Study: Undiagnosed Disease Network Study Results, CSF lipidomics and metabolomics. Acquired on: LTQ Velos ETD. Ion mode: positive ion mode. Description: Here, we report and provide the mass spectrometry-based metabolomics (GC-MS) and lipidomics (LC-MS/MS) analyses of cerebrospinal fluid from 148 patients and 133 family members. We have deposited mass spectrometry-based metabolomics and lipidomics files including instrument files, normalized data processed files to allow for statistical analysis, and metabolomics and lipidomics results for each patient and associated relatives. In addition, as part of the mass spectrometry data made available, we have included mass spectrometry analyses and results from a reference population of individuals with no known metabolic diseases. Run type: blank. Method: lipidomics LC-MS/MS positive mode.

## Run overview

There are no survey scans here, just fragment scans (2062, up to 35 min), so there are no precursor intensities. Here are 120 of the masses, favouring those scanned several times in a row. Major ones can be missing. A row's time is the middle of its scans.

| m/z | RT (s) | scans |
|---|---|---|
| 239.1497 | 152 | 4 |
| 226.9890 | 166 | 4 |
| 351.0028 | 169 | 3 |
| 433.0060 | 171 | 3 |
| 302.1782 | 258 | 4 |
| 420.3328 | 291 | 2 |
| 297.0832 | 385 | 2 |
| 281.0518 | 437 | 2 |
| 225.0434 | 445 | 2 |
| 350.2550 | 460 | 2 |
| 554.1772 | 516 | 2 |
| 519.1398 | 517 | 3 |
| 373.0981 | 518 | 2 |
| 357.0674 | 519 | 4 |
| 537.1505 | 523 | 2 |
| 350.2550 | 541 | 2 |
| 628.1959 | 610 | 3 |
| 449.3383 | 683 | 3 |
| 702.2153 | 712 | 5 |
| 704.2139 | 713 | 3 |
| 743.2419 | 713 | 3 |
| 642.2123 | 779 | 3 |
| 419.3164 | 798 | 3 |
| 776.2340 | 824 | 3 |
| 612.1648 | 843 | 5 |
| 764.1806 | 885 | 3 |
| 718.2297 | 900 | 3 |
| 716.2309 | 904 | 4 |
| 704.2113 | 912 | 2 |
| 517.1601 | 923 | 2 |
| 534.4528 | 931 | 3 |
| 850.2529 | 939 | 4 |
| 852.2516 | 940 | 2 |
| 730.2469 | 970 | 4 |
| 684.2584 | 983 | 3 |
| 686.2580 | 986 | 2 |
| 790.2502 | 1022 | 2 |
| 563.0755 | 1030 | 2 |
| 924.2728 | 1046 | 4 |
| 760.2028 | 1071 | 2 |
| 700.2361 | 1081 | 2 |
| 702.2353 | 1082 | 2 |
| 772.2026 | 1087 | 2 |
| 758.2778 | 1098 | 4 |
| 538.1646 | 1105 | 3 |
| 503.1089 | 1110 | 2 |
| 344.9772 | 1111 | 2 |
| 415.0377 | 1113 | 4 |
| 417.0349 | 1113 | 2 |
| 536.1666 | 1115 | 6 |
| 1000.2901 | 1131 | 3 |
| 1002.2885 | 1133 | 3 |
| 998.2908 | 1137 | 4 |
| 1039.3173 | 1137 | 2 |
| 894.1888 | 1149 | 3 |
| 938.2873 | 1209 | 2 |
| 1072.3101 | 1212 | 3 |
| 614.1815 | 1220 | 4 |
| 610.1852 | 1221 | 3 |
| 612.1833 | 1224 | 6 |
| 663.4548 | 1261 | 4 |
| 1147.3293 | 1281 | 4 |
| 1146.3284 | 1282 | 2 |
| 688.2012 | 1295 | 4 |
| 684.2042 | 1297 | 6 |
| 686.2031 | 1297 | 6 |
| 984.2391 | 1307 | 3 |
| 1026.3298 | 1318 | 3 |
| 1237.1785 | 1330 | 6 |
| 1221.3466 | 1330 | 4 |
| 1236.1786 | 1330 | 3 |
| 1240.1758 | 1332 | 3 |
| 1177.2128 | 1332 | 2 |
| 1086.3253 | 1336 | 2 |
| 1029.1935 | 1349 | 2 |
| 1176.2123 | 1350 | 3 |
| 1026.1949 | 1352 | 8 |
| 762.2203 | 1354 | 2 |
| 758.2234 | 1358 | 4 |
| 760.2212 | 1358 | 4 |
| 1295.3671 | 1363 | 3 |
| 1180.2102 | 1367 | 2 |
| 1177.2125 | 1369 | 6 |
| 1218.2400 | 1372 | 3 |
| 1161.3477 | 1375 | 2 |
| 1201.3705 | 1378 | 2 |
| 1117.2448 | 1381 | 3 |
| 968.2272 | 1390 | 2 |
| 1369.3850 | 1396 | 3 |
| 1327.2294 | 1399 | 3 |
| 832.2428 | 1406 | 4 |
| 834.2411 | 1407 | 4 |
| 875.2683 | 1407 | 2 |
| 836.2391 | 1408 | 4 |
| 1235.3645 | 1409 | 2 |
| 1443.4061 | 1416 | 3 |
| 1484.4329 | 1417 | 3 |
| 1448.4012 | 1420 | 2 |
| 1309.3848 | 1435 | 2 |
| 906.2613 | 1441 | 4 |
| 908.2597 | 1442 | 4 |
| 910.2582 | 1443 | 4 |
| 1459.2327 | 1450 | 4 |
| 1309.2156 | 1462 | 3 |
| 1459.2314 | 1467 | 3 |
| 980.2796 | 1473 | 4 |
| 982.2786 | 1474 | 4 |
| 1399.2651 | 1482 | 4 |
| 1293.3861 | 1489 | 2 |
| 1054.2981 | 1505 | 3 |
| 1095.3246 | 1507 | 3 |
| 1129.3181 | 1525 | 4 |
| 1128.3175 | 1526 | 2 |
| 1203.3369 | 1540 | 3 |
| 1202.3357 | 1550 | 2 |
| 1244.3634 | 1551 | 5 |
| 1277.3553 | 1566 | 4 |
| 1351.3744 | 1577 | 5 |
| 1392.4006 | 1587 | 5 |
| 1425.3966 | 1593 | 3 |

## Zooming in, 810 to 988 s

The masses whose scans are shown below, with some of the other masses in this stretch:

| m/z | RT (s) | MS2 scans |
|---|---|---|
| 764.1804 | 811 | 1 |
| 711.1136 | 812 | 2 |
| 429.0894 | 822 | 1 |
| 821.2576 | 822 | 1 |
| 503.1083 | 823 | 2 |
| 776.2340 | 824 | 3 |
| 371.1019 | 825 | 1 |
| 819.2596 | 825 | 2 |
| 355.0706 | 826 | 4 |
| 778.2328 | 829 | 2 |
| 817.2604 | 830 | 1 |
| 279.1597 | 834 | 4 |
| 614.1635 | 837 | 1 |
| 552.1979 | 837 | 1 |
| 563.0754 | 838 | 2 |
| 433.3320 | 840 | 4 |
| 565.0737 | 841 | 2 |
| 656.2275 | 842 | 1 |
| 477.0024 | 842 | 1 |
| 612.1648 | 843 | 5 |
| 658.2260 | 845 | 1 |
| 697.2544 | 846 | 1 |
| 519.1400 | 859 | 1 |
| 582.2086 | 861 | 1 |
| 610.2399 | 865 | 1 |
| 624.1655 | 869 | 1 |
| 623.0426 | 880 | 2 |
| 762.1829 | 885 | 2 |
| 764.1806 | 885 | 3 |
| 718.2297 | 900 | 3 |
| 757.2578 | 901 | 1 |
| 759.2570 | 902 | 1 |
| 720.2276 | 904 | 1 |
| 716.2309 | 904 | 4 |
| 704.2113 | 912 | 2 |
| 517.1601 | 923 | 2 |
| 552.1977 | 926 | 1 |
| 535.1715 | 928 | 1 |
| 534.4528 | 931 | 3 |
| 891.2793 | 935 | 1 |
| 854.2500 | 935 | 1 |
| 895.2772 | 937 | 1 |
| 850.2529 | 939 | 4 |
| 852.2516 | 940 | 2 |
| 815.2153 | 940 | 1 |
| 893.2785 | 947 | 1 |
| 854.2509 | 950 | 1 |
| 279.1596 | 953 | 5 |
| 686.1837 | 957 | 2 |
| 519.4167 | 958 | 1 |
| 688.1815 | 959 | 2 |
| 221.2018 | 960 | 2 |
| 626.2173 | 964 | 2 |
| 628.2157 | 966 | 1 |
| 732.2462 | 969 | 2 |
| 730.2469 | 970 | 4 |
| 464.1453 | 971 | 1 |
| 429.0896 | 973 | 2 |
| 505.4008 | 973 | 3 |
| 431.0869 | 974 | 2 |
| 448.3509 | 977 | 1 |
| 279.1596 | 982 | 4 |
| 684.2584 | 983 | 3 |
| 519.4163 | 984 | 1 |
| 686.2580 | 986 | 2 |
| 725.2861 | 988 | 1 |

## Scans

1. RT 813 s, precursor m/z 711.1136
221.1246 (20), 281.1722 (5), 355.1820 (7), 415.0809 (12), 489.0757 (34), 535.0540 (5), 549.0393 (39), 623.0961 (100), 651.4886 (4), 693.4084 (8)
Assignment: Likely siloxane background ion. A better scan would help confirm this. (p = 0.93)

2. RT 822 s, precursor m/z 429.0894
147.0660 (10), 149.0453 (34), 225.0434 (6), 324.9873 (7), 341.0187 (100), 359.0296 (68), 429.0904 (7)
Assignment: Likely siloxane background ion. (p = 0.95)

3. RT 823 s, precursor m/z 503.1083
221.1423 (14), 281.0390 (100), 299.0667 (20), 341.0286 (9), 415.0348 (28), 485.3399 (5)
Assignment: Likely siloxane background ion. A better scan would help confirm this. (p = 0.93)

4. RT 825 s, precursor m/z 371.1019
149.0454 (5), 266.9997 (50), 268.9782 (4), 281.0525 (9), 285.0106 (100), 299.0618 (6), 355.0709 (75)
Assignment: Likely siloxane background ion. A better scan would help confirm this. (p = 0.93)

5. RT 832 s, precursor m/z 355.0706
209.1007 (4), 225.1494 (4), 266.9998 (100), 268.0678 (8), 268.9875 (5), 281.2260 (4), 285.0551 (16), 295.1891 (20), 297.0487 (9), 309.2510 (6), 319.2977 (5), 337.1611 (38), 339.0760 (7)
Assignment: Likely siloxane background ion. A better scan would help confirm this. (p = 0.93)

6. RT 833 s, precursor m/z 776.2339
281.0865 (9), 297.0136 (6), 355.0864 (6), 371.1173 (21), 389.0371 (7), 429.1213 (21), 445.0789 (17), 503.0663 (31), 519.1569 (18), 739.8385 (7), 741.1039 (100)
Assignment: Likely siloxane background ion. A better scan would help confirm this. (p = 0.93)

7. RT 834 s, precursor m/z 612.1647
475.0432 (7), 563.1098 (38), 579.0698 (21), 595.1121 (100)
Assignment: Likely siloxane background ion. A better scan would help confirm this. (p = 0.93)

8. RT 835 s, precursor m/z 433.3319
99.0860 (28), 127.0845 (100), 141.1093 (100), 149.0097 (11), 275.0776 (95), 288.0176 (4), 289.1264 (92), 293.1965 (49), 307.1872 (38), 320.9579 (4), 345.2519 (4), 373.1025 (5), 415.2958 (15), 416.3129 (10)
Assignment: Tentative composition C27H45O4+. A better scan would help confirm this. Some main peaks are unassigned, so the spectrum may be mixed.

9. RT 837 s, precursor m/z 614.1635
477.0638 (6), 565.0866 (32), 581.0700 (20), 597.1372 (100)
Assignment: Likely siloxane background ion. A better scan would help confirm this. (p = 0.93)

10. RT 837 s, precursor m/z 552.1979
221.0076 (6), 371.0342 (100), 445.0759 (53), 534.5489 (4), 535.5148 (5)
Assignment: Likely siloxane background ion. A better scan would help confirm this. (p = 0.93)

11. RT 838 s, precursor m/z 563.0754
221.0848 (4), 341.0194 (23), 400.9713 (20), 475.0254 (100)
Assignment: Likely siloxane background ion. A better scan would help confirm this. (p = 0.93)

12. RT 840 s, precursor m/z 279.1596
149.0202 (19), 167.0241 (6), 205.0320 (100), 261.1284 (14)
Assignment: Composition C16H23O4+; not identified further. A better scan would help confirm this. Some main peaks are unassigned, so the spectrum may be mixed.

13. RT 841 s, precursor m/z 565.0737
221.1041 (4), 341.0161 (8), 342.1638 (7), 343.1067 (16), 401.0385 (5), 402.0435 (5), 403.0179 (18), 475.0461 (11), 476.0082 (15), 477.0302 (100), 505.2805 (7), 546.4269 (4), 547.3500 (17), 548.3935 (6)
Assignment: Likely siloxane background ion. A better scan would help confirm this. (p = 0.93)

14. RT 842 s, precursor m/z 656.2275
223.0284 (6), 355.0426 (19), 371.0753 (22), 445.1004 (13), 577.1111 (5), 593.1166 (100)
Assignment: Likely siloxane background ion. A better scan would help confirm this. (p = 0.93)

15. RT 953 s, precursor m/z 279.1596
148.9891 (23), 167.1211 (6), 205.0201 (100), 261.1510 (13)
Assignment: Composition C16H23O4+; not identified further. A better scan would help confirm this. Some main peaks are unassigned, so the spectrum may be mixed.

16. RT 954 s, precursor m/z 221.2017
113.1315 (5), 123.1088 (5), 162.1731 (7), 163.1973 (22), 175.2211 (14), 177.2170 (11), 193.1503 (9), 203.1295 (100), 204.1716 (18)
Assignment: By mass alone: 113.1315 C8H17+. No formula scored well. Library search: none.

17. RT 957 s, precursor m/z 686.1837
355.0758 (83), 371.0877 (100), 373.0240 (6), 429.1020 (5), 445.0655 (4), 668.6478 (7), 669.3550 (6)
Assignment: Likely siloxane background ion. A better scan would help confirm this. (p = 0.93)

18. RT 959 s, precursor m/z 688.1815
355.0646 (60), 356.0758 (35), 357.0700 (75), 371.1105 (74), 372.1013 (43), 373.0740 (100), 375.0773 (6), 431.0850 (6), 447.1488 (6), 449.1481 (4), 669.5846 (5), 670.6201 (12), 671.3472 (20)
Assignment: Likely siloxane background ion. A better scan would help confirm this. (p = 0.93)

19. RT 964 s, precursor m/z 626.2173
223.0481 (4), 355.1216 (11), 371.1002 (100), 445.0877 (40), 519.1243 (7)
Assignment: Likely siloxane background ion. A better scan would help confirm this. (p = 0.93)

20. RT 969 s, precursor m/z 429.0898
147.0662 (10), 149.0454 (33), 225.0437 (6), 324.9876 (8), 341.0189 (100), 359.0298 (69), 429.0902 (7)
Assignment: Likely siloxane background ion. (p = 0.95)

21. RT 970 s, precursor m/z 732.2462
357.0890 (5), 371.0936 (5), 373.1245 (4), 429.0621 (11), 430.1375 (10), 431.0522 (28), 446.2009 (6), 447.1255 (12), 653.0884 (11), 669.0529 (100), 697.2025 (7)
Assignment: Likely siloxane background ion. A better scan would help confirm this. (p = 0.93)

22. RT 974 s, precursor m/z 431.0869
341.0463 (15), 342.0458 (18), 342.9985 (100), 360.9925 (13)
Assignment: Formula candidates: C15H19N4O9S+, score 0.09. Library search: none.

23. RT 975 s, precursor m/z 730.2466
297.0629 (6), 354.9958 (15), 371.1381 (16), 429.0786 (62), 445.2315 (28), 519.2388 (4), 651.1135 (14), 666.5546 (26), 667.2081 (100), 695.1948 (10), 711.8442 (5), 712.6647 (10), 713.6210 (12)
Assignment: Likely siloxane background ion. A better scan would help confirm this. (p = 0.93)

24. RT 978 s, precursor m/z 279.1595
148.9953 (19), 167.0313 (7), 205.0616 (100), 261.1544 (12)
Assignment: Composition C16H23O4+; not identified further. A better scan would help confirm this. Some main peaks are unassigned, so the spectrum may be mixed.

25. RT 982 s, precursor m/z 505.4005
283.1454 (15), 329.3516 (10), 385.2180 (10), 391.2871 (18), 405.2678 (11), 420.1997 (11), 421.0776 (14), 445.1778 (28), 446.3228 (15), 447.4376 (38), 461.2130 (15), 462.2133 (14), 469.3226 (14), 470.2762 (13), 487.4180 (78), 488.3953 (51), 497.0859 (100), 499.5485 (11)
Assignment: Tentative composition C30H53N2O4+. A better scan would help confirm this.

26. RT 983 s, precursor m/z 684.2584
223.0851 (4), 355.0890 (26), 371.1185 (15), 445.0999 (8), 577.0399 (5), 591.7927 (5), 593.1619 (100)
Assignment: Likely siloxane background ion. A better scan would help confirm this. (p = 0.93)

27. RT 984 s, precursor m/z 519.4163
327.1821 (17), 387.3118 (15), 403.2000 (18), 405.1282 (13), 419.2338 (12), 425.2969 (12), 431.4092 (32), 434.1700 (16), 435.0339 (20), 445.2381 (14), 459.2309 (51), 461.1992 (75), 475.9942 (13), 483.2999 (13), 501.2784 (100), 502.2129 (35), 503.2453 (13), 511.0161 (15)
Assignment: Tentative composition C31H55N2O4+. A better scan would help confirm this.

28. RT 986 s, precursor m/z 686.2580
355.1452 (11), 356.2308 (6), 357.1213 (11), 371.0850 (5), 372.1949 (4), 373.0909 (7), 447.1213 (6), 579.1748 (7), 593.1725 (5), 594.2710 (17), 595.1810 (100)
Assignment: Likely siloxane background ion. A better scan would help confirm this. (p = 0.93)

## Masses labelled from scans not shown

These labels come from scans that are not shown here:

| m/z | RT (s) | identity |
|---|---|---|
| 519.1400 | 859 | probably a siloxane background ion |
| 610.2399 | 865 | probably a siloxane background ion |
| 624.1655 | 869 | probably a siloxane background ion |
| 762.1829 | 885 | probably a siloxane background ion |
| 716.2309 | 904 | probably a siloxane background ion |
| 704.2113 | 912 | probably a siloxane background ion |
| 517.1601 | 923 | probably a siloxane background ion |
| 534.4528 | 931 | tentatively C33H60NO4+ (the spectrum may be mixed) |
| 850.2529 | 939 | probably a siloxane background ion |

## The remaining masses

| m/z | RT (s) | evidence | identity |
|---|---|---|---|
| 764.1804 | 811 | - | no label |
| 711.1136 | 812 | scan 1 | probably a siloxane background ion |
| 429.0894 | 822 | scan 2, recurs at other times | probably a siloxane background ion (perhaps background, or a peak's tail) |
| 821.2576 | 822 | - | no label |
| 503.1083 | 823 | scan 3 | probably a siloxane background ion |
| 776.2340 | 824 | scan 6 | probably a siloxane background ion |
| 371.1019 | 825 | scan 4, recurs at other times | probably a siloxane background ion (perhaps background, or a peak's tail) |
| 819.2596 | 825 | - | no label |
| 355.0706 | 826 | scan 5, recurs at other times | probably a siloxane background ion (perhaps background, or a peak's tail) |
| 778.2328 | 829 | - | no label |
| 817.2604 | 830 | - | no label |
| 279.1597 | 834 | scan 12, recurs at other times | probably C16H23O4+ (the spectrum may be mixed) (perhaps background, or a peak's tail) |
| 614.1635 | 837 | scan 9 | probably a siloxane background ion |
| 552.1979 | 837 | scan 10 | probably a siloxane background ion |
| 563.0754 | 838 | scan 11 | probably a siloxane background ion |
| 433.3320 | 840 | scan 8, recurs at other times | tentatively C27H45O4+ (the spectrum may be mixed) (perhaps background, or a peak's tail) |
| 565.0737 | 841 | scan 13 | probably a siloxane background ion |
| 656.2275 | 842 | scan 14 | probably a siloxane background ion |
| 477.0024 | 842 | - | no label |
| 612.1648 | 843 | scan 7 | probably a siloxane background ion |
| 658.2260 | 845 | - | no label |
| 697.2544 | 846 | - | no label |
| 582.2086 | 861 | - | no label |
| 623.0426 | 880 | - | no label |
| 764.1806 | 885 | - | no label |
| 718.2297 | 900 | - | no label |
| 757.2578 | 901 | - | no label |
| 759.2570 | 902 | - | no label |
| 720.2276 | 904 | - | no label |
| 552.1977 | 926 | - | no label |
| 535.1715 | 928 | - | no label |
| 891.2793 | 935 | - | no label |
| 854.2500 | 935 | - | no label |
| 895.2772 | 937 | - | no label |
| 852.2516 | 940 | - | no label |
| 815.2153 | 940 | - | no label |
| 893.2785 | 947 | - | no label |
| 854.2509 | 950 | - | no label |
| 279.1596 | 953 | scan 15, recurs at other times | probably C16H23O4+ (the spectrum may be mixed) (perhaps background, or a peak's tail) |
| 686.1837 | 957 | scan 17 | probably a siloxane background ion |
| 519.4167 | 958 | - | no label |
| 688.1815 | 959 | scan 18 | probably a siloxane background ion |
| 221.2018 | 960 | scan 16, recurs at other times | no label (perhaps background, or a peak's tail) |
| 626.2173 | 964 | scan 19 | probably a siloxane background ion |
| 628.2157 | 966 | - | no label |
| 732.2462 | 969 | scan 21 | probably a siloxane background ion |
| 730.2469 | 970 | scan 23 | probably a siloxane background ion |
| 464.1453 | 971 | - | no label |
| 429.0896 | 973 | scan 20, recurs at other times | probably a siloxane background ion (perhaps background, or a peak's tail) |
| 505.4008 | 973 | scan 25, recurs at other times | tentatively C30H53N2O4+ (perhaps background, or a peak's tail) |
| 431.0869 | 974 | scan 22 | no label |
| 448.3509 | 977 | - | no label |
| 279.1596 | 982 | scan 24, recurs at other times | probably C16H23O4+ (the spectrum may be mixed) (perhaps background, or a peak's tail) |
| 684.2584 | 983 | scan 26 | probably a siloxane background ion |
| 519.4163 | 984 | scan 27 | tentatively C31H55N2O4+ |
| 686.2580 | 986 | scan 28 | probably a siloxane background ion |
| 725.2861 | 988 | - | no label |